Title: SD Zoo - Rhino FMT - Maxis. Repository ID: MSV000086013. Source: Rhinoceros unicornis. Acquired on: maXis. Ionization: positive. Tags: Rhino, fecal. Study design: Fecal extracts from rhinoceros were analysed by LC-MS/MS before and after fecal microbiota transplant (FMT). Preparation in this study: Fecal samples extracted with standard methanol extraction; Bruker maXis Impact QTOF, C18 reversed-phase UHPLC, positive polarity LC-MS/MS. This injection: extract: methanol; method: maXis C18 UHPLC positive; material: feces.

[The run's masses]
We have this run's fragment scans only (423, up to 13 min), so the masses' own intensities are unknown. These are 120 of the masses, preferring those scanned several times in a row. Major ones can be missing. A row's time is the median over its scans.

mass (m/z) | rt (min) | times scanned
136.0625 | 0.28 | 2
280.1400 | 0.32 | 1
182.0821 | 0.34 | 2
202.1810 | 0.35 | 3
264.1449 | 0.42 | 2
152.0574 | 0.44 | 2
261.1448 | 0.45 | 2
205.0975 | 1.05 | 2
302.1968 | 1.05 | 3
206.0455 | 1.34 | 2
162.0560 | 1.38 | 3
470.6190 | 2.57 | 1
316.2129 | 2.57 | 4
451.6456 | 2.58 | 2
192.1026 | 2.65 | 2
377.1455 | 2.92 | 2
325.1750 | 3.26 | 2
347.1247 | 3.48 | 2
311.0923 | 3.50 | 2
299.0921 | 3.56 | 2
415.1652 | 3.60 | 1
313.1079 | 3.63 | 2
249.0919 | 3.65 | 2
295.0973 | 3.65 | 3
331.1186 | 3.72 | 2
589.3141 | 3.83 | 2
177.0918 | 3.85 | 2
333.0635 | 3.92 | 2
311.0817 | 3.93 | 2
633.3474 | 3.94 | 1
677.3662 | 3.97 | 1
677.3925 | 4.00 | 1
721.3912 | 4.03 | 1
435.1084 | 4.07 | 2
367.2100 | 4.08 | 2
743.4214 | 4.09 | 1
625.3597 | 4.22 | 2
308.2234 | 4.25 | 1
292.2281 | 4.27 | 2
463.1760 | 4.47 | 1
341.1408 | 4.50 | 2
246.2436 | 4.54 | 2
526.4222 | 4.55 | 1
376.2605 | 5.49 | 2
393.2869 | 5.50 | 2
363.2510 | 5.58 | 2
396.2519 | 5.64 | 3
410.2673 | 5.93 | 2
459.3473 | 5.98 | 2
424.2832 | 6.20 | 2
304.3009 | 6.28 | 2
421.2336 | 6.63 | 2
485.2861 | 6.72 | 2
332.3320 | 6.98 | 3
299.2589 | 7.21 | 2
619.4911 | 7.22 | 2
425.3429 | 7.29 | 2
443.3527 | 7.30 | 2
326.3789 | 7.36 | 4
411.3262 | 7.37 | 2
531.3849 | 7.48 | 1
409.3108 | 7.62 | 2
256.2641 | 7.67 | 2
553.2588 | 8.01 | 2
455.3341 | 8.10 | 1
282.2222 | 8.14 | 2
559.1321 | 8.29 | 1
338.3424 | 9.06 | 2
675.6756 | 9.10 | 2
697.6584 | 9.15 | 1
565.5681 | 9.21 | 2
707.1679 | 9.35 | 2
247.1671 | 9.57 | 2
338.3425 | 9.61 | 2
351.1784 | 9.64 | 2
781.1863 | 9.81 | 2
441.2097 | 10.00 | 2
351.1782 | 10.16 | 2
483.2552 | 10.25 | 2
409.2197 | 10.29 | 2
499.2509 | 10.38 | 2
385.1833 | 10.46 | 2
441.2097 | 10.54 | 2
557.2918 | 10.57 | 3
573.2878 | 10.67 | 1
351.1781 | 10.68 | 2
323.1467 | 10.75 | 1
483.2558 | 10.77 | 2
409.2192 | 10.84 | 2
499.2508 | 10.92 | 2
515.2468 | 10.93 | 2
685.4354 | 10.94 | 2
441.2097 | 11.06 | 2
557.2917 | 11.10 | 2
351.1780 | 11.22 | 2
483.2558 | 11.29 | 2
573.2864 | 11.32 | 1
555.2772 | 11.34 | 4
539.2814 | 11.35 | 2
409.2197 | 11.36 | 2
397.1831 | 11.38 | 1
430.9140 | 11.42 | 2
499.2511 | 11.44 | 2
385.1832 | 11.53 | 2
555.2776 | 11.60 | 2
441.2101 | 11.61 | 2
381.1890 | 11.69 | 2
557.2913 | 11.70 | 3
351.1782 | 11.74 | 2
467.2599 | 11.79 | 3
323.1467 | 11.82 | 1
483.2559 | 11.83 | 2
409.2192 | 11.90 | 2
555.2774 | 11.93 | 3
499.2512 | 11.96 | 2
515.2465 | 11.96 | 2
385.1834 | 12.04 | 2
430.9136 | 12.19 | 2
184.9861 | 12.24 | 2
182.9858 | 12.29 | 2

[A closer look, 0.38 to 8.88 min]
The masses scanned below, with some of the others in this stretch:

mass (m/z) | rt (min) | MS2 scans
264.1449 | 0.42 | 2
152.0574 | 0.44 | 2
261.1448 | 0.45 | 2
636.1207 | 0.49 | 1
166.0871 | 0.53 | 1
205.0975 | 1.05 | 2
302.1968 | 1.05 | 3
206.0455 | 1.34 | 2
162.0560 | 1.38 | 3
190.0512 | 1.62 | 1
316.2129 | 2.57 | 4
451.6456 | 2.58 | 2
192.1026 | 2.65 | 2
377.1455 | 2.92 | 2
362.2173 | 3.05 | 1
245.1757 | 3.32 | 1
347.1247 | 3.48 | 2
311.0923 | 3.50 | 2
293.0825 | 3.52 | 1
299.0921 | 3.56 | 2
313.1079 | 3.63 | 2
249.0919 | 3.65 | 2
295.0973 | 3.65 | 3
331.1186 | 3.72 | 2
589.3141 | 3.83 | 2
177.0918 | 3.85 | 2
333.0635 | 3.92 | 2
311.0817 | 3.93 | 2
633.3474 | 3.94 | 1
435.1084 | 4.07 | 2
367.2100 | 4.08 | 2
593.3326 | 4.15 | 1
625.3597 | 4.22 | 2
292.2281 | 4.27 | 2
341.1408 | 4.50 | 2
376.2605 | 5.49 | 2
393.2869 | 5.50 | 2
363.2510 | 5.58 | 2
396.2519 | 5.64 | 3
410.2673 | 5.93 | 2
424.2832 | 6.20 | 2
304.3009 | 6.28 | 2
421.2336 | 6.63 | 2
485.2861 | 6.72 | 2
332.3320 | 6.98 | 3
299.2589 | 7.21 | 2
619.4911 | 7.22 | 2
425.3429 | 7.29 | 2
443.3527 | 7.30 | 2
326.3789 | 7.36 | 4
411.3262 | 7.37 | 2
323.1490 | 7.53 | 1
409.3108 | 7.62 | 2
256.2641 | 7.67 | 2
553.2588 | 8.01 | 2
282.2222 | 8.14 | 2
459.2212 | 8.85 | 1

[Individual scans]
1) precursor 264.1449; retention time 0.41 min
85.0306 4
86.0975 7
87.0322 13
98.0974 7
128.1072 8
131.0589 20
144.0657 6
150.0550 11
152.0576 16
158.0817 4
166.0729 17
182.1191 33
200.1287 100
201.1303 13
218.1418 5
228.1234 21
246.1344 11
C11H22NO6+; most likely C11H21NO6 as [M+H]+. No structure assigned.
Annotated peaks: 246.1344 C11H20NO5+ (loss of H2O) | 228.1234 C11H18NO4+ (loss of 2 H2O) | 218.1418 C10H20NO4+ (loss of CH2O2) | 200.1287 C10H18NO3+ (loss of CH2O2 + H2O) | 182.1191 C10H16NO2+ | 166.0729 C5H12NO5+ (loss of C6H10O) | 158.0817 C7H12NO3+ | 152.0576 C4H10NO5+ | 150.0550 C8H8NO2+ | 144.0657 C6H10NO3+ | 128.1072 C7H14NO+ | 98.0974 C6H12N+ | 86.0975 C5H12N+ | 85.0306 C4H5O2+
Chance of each structure for C11H21NO6 [M+H]+: CC(C)CC(NCC(=O)C(O)C(O)CO)C(=O)O: 0.19 | CC(C)CC(NCC1(O)OCC(O)C1O)C(=O)O (in silico): 0.16 | other: 0.65

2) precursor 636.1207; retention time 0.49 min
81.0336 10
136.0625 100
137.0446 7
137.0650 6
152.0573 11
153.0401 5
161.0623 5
C20H28N7O13P2+; most likely C20H27N7O13P2 as [M+H]+. No structure assigned.
Annotated peaks: 137.0446 C4H9O5+ | 81.0336 C5H5O+
Chance of each structure for C20H27N7O13P2 [M+H]+: Cc1cn(C2CC(O)C(COP(=O)(O)OC3CC(n4cnc5c(N)ncnc54)OC3COP(=O)(O)O)O2)c(=O)[nH]c1=O: 0.12 | Cc1cn(C2CC(OP(=O)(O)OCC3OC(n4cnc5c(N)ncnc54)CC3O)C(COP(=O)(O)O)O2)c(=O)[nH]c1=O: 0.03 | other: 0.85

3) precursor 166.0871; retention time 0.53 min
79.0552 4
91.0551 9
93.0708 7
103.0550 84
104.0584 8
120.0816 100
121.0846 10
[M+H]+, C9H11NO2, NC(Cc1ccccc1)C(=O)O, Phenylalanine [level 2].
Annotated peaks: 120.0816 C8H10N+ phenylalanine immonium | 103.0550 C8H7+ (loss of CH5NO2) | 93.0708 C7H9+ (loss of C2H3NO2) | 91.0551 C7H7+ benzyl/tropylium | 79.0552 C6H7+ (loss of C3H5NO2)

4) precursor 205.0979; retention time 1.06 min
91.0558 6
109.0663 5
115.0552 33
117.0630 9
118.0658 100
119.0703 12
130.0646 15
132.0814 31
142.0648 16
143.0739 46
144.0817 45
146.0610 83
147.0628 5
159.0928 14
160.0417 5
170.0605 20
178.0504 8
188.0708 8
Neutral formula C11H12N2O2 ([M+H]+); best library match Tryptophan, SMILES NC(Cc1c[nH]c2ccccc12)C(=O)O.
Annotated peaks: 188.0708 C11H10NO2+ (loss of NH3) | 170.0605 C11H8NO+ (loss of H2O + NH3) | 159.0928 C10H11N2+ tryptophan immonium | 146.0610 C9H8NO+ (loss of C2H5NO) | 144.0817 C10H10N+ (loss of CH3NO2) | 142.0648 C10H8N+ (loss of CH5NO2) | 132.0814 C9H10N+ (loss of C2H3NO2) | 130.0646 C9H8N+ indolylmethyl (quinolinium) | 118.0658 C8H8N+ (loss of C3H5NO2) | 115.0552 C9H7+ (loss of C2H6N2O2) | 91.0558 C7H7+

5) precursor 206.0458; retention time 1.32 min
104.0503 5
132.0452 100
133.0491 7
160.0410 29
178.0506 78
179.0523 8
C10H7NO4, seen as [M+H]+. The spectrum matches xanthurenic acid, O=C(O)c1cc(O)c2cccc(O)c2n1 (MSI level 2).
Annotated peaks: 178.0506 C9H8NO3+ (loss of CO) | 160.0410 C9H6NO2+ (loss of CH2O2) | 132.0452 C8H6NO+ (loss of C2H2O3) | 104.0503 C7H6N+

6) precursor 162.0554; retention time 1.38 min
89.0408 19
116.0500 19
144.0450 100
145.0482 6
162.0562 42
C9H8NO2+; most likely C9H7NO2 as [M+H]+. No structure assigned.
Annotated peaks: 162.0562 C9H8NO2+ (precursor) | 144.0450 C9H6NO+ (loss of H2O) | 116.0500 C8H6N+ (loss of CH2O2) | 89.0408 C7H5+ (loss of C2H3NO2)
Chance of each structure for C9H7NO2 [M+H]+: 2,4-Quinolinediol, Oc1cc(O)c2ccccc2n1: 0.21 | 2,8-Quinolinediol, O=c1ccc2cccc(O)c2[nH]1: 0.06 | quinoline-2,6-diol, Oc1ccc2nc(O)ccc2c1: 0.04 | 7-hydroxy-1H-quinolin-2-one, O=c1ccc2ccc(O)cc2[nH]1: 0.04 | other: 0.65

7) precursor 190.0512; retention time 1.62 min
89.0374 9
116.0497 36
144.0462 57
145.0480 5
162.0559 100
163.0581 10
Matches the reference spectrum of Kynurenic acid. Formula C10H7NO3, ion [M+H]+, structure O=C(O)c1cc(=O)c2ccccc2[nH]1. Could also be 1-oxo-1,2-dihydroisoquinoline-3-carboxylic acid (O=C(O)c1cc2ccccc2c(=O)[nH]1).
Annotated peaks: 162.0559 C9H8NO2+ (loss of CO) | 144.0462 C9H6NO+ (loss of CH2O2) | 116.0497 C8H6N+ (loss of C2H2O3) | 89.0374 C7H5+

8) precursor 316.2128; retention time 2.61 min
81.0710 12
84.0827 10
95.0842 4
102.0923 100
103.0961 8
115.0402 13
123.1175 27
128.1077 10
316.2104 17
C16H30NO5+; most likely C16H29NO5 as [M+H]+. No structure assigned. Class: Fatty Acyls.
Annotated peaks: 316.2104 C16H30NO5+ (precursor) | 128.1077 C7H14NO+ | 123.1175 C9H15+ | 115.0402 C5H7O3+ | 102.0923 C5H12NO+ | 95.0842 C7H11+ | 84.0827 C5H10N+ | 81.0710 C6H9+
Chance of each structure for C16H29NO5 [M+H]+: COC(=O)CCC(=O)OCCN1C(C)(C)CC(O)CC1(C)C: 0.11 | CC1(C)CC(OC(=O)CCCC(=O)O)CC(C)(C)N1CCO (in silico): 0.03 | COC(=O)CCC(=O)OC1CC(C)(C)N(CCO)C(C)(C)C1 (in silico): 0.03 | other: 0.83

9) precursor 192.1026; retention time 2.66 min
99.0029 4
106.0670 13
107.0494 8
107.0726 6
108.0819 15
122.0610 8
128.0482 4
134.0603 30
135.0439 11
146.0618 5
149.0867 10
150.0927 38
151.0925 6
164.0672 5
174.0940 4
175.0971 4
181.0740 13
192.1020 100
Ion formula C11H14NO2+; adduct and structure open.
Annotated peaks: 192.1020 C11H14NO2+ (precursor) | 174.0940 C11H12NO+ (loss of H2O) | 150.0927 C9H12NO+ (loss of C2H2O) | 146.0618 C9H8NO+ (loss of C2H6O) | 135.0439 C8H7O2+ (loss of C3H7N) | 134.0603 C8H8NO+ (loss of C3H6O) | 122.0610 C7H8NO+ (loss of C4H6O) | 108.0819 C7H10N+ (loss of C4H4O2) | 107.0494 C7H7O+ (loss of C4H7NO) | 106.0670 C7H8N+ (loss of C4H6O2)

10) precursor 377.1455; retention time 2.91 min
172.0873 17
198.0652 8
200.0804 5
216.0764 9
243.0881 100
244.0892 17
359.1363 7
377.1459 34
[M+H]+ of C17H20N4O6: Riboflavin, Cc1cc2nc3c(=O)[nH]c(=O)nc-3n(CC(O)C(O)C(O)CO)c2cc1C.
Annotated peaks: 377.1459 C17H21N4O6+ (precursor) | 359.1363 C17H19N4O5+ (loss of H2O) | 216.0764 C11H10N3O2+ | 172.0873 C10H10N3+
Chance of each structure for C17H20N4O6 [M+H]+: Riboflavin, Cc1cc2nc3c(=O)[nH]c(=O)nc-3n(CC(O)C(O)C(O)CO)c2cc1C: 0.93 | other: 0.07

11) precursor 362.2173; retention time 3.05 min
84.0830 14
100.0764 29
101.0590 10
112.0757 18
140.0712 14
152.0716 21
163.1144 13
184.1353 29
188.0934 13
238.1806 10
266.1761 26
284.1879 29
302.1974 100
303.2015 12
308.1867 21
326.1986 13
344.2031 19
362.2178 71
C17H32NO7+; most likely C17H31NO7 as [M+H]+. No structure assigned.
Annotated peaks: 362.2178 C17H32NO7+ (precursor) | 326.1986 C17H28NO5+ (loss of 2 H2O) | 308.1867 C17H26NO4+ (loss of 3 H2O) | 302.1974 C15H28NO5+ (loss of C2H4O2) | 284.1879 C15H26NO4+ (loss of C2H6O3) | 266.1761 C15H24NO3+ | 238.1806 C14H24NO2+ | 188.0934 C8H14NO4+ | 184.1353 C10H18NO2+ | 163.1144 C11H15O+ | 152.0716 C8H10NO2+ | 140.0712 C7H10NO2+ | 112.0757 C6H10NO+ | 101.0590 C5H9O2+ | 100.0764 C5H10NO+ | 84.0830 C5H10N+

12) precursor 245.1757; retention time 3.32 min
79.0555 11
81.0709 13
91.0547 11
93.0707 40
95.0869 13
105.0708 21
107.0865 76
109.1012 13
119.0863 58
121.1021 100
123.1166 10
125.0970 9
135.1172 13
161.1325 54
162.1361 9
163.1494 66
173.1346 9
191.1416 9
C13H25O4+; most likely C13H24O4 as [M+H]+. No structure assigned.
Annotated peaks: 173.1346 C13H17+ | 163.1494 C12H19+ | 161.1325 C12H17+ | 135.1172 C10H15+ | 125.0970 C8H13O+ | 123.1166 C9H15+ | 121.1021 C9H13+ | 119.0863 C9H11+ | 109.1012 C8H13+ | 107.0865 C8H11+ | 105.0708 C8H9+ | 95.0869 C7H11+ | 93.0707 C7H9+ | 91.0547 C7H7+ | 81.0709 C6H9+ | 79.0555 C6H7+

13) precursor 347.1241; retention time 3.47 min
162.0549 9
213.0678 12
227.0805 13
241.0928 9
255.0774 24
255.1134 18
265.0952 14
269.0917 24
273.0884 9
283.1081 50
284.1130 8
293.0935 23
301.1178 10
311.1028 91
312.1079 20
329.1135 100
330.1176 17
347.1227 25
C17H19N2O6+; most likely C17H18N2O6 as [M+H]+. No structure assigned.
Annotated peaks: 347.1227 C17H19N2O6+ (precursor) | 329.1135 C17H17N2O5+ (loss of H2O) | 311.1028 C17H15N2O4+ (loss of 2 H2O) | 301.1178 C16H17N2O4+ (loss of CH2O2) | 293.0935 C17H13N2O3+ (loss of 3 H2O) | 283.1081 C16H15N2O3+ (loss of CH2O2 + H2O) | 273.0884 C14H13N2O4+ (loss of C3H6O2) | 269.0917 C15H13N2O3+ (loss of C2H6O3) | 255.1134 C15H15N2O2+ (loss of C2H4O4) | 255.0774 C14H11N2O3+ (loss of C3H8O3) | 213.0678 C12H9N2O2+ | 162.0549 C9H8NO2+

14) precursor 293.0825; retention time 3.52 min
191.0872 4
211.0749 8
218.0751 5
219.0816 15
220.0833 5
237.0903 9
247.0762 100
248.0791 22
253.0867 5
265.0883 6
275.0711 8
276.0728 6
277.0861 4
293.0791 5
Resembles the [M+H]+ spectrum of Dihydrotanshinone i (Cc1cccc2c3c(ccc12)C1=C(C(=O)C3=O)C(C)CO1, m/z 279.1016); the precursor differs by +O -H2. Formula C18H12O4, [M+H]+. The scaffold is a hypothesis.
Annotated peaks: 293.0791 C18H13O4+ (precursor) | 275.0711 C18H11O3+ (loss of H2O) | 265.0883 C17H13O3+ (loss of CO) | 247.0762 C17H11O2+ (loss of CH2O2) | 237.0903 C16H13O2+ (loss of C2O2) | 219.0816 C16H11O+ (loss of C2H2O3)

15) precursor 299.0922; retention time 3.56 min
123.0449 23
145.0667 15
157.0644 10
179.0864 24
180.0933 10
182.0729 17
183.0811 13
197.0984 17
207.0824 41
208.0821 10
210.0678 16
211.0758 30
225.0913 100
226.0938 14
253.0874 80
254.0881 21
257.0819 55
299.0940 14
Ion formula C17H15O5+; adduct and structure open.
Annotated peaks: 299.0940 C17H15O5+ (precursor) | 257.0819 C15H13O4+ (loss of C2H2O) | 253.0874 C16H13O3+ (loss of CH2O2) | 225.0913 C15H13O2+ (loss of C2H2O3) | 211.0758 C14H11O2+ (loss of C3H4O3) | 207.0824 C15H11O+ (loss of C2H4O4) | 197.0984 C14H13O+ | 183.0811 C13H11O+ | 179.0864 C14H11+ | 157.0644 C11H9O+ | 145.0667 C10H9O+

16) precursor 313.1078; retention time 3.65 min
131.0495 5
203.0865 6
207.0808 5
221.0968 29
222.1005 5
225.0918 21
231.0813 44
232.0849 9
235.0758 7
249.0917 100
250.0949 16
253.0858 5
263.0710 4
C18H17O5+; most likely C18H16O5 as [M+H]+. No structure assigned.
Annotated peaks: 263.0710 C17H11O3+ | 253.0858 C16H13O3+ (loss of C2H4O2) | 249.0917 C17H13O2+ (loss of CH2O2 + H2O) | 235.0758 C16H11O2+ (loss of C2H6O3) | 231.0813 C17H11O+ | 225.0918 C15H13O2+ (loss of C3H4O3) | 221.0968 C16H13O+ (loss of C2H4O4) | 207.0808 C15H11O+ | 203.0865 C16H11+ | 131.0495 C9H7O+

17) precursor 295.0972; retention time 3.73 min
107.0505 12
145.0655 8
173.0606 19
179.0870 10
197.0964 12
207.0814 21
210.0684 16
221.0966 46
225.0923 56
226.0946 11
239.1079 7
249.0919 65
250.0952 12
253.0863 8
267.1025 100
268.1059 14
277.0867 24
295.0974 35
Ion formula C18H15O4+; adduct and structure open.
Annotated peaks: 295.0974 C18H15O4+ (precursor) | 277.0867 C18H13O3+ (loss of H2O) | 267.1025 C17H15O3+ (loss of CO) | 253.0863 C16H13O3+ (loss of C2H2O) | 249.0919 C17H13O2+ (loss of CH2O2) | 239.1079 C16H15O2+ (loss of C2O2) | 225.0923 C15H13O2+ (loss of C3H2O2) | 221.0966 C16H13O+ (loss of C2H2O3) | 207.0814 C15H11O+ (loss of C3H4O3) | 197.0964 C14H13O+ (loss of C4H2O3) | 179.0870 C14H11+ | 173.0606 C11H9O2+ | 145.0655 C10H9O+ | 107.0505 C7H7O+

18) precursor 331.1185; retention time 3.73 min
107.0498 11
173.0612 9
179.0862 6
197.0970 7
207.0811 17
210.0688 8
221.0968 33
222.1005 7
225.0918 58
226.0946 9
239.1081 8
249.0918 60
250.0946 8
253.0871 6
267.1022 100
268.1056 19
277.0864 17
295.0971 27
C18H19O6+; most likely C18H18O6 as [M+H]+. No structure assigned.
Annotated peaks: 295.0971 C18H15O4+ (loss of 2 H2O) | 277.0864 C18H13O3+ (loss of 3 H2O) | 267.1022 C17H15O3+ (loss of CH2O2 + H2O) | 253.0871 C16H13O3+ (loss of C2H6O3) | 249.0918 C17H13O2+ | 239.1081 C16H15O2+ (loss of C2H4O4) | 225.0918 C15H13O2+ | 221.0968 C16H13O+ | 207.0811 C15H11O+ | 197.0970 C14H13O+ | 179.0862 C14H11+ | 173.0612 C11H9O2+ | 107.0498 C7H7O+

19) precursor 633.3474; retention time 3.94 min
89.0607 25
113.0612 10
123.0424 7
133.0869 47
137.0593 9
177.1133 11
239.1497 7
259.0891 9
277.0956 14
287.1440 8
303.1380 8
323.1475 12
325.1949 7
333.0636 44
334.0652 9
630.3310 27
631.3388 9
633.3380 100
Fragments with one fitting formula: 89.0607 C4H9O2+. Formula: undetermined. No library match.

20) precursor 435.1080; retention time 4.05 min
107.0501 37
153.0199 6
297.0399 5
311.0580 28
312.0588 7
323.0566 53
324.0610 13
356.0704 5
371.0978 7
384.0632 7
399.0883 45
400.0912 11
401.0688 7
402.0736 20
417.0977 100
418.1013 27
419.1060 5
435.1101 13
C24H19O8+; most likely C24H18O8 as [M+H]+. No structure assigned.
Annotated peaks: 435.1101 C24H19O8+ (precursor) | 417.0977 C24H17O7+ (loss of H2O) | 401.0688 C23H13O7+ | 399.0883 C24H15O6+ (loss of 2 H2O) | 371.0978 C23H15O5+ (loss of CH2O2 + H2O) | 323.0566 C18H11O6+ | 311.0580 C17H11O6+ | 297.0399 C16H9O6+ | 153.0199 C7H5O4+ | 107.0501 C7H7O+

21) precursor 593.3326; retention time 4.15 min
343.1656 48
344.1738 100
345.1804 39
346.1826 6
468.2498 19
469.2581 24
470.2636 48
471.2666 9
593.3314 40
C33H45N4O6+; most likely C33H44N4O6 as [M+H]+. No structure assigned.
Annotated peaks: 593.3314 C33H45N4O6+ (precursor) | 470.2636 C26H36N3O5+ | 469.2581 C28H37O6+ | 468.2498 C26H34N3O5+
Chance of each structure for C33H44N4O6 [M+H]+: Urobilinogen, CCC1=C(C)C(Cc2[nH]c(Cc3[nH]c(CC4NC(=O)C(C)=C4CC)c(C)c3CCC(=O)O)c(CCC(=O)O)c2C)NC1=O: 0.49 | CCC1=C(C)C(Cc2[nH]c(Cc3[nH]c(CC4NC(=O)C(CC)=C4C)c(C)c3CCC(=O)O)c(CCC(=O)O)c2C)NC1=O: 0.03 | CCC=C(C)C(Cc1[nH]c(C=C2N=C(CC3NC(=O)C(C)=C3CC)C(C)=C2CCC(=O)O)c(CCC(=O)O)c1C)NC=O: 0.03 | other: 0.45

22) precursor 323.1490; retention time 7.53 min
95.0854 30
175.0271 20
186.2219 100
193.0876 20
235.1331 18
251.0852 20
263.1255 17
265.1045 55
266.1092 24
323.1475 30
Ion formula probably C15H24NaO6+. This spectrum alone may not be enough to confirm it.

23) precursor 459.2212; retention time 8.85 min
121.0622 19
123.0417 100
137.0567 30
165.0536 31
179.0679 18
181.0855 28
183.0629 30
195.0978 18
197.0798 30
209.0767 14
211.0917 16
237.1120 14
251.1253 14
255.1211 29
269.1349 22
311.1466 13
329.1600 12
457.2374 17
Ion formula probably C20H36NaO10+. This ion alone may not settle the call.
Annotated peaks: 311.1466 C14H24NaO6+ | 269.1349 C12H22NaO5+ | 255.1211 C11H20NaO5+ | 251.1253 C12H20NaO4+ | 183.0629 C7H12NaO4+ | 179.0679 C8H12NaO3+ | 165.0536 C7H10NaO3+ | 121.0622 C6H10NaO+

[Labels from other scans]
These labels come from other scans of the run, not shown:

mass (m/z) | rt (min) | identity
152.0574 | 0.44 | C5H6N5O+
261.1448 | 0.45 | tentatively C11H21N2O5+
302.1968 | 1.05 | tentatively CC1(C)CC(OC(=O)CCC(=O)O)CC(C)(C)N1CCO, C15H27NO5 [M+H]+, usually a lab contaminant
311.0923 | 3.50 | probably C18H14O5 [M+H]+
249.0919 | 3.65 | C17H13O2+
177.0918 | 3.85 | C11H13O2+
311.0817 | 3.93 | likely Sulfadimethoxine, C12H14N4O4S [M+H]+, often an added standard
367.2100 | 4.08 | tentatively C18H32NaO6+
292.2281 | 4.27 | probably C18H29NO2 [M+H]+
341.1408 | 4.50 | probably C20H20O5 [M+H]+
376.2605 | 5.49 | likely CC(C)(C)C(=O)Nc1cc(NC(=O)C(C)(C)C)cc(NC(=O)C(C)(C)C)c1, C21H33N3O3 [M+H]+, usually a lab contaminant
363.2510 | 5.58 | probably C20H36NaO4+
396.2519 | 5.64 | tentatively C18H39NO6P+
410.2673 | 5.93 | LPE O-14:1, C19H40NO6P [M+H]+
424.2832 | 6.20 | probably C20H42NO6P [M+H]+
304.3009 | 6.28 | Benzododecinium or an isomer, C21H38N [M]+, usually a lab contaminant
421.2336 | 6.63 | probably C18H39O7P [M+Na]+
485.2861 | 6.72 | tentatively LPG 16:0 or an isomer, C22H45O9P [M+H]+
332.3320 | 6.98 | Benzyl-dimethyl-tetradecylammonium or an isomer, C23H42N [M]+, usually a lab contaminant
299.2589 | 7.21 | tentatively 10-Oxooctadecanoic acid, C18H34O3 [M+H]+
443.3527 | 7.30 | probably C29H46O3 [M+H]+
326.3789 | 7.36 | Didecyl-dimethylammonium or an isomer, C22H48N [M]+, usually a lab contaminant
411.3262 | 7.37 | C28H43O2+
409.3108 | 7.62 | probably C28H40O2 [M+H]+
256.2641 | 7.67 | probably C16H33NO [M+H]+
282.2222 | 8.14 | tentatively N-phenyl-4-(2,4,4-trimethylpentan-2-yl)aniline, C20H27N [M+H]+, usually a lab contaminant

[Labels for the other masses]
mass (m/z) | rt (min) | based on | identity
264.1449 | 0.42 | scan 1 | probably C11H21NO6 [M+H]+
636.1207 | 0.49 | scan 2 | probably C20H27N7O13P2 [M+H]+
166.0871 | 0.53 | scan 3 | putatively Phenylalanine, C9H11NO2 [M+H]+
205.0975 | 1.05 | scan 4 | putatively Tryptophan, C11H12N2O2 [M+H]+
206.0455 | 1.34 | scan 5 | putatively xanthurenic acid, C10H7NO4 [M+H]+
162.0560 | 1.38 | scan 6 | probably C9H7NO2 [M+H]+
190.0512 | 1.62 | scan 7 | putatively Kynurenic acid or an isomer, C10H7NO3 [M+H]+
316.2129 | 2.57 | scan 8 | probably C16H29NO5 [M+H]+
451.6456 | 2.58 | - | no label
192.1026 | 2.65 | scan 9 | C11H14NO2+
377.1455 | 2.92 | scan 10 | Riboflavin, C17H20N4O6 [M+H]+
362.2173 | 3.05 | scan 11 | probably C17H31NO7 [M+H]+
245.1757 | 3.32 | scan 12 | probably C13H24O4 [M+H]+
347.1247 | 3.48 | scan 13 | probably C17H18N2O6 [M+H]+
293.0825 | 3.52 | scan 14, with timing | probably [M+H-H2O]+ of the molecule that gives 311.0923 (C18H14O5)
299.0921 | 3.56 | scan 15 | C17H15O5+
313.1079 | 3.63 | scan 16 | probably C18H16O5 [M+H]+
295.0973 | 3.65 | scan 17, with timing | probably [M+H-2H2O]+ of the molecule that gives 331.1186 (C18H18O6)
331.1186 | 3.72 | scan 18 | probably C18H18O6 [M+H]+
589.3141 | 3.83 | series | probably an ethoxylated polymer, in a series 44.026 Da apart in neutral mass
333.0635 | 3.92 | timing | probably [M+Na]+ of the molecule that gives 311.0817 (likely Sulfadimethoxine), often an added standard
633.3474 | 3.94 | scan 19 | no label
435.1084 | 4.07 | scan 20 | probably C24H18O8 [M+H]+
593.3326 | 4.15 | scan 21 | probably C33H44N4O6 [M+H]+
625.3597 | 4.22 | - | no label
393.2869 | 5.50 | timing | probably [M+NH4]+ of the molecule that gives 376.2605 (C21H33N3O3), usually a lab contaminant
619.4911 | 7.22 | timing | probably [2M+Na]+ of the molecule that gives 299.2589 (tentatively 10-Oxooctadecanoic acid)
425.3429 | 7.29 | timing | probably [M+H-H2O]+ of the molecule that gives 443.3527 (C29H46O3)
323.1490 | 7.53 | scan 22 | tentatively C15H24NaO6+
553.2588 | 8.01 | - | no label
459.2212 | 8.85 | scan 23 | tentatively C20H36NaO10+

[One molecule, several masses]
- At 3.50 min, 2 masses probably come from one molecule, C18H14O5: 311.0923 [M+H]+ and 293.0825 [M+H-H2O]+.
- At 3.72 min, 2 masses probably come from one molecule, C18H18O6: 331.1186 [M+H]+ and 295.0973 [M+H-2H2O]+.
- At 3.93 min, 2 masses probably come from one molecule, likely Sulfadimethoxine (C12H14N4O4S), often an added standard: 311.0817 [M+H]+ and 333.0635 [M+Na]+.
- At 5.49 min, 2 masses probably come from one molecule, likely CC(C)(C)C(=O)Nc1cc(NC(=O)C(C)(C)C)cc(NC(=O)C(C)(C)C)c1 (C21H33N3O3), usually a lab contaminant: 376.2605 [M+H]+ and 393.2869 [M+NH4]+.
- At 7.21 min, 2 masses probably come from one molecule, tentatively 10-Oxooctadecanoic acid (C18H34O3): 299.2589 [M+H]+ and 619.4911 [2M+Na]+.
- At 7.30 min, 2 masses probably come from one molecule, C29H46O3: 443.3527 [M+H]+ and 425.3429 [M+H-H2O]+.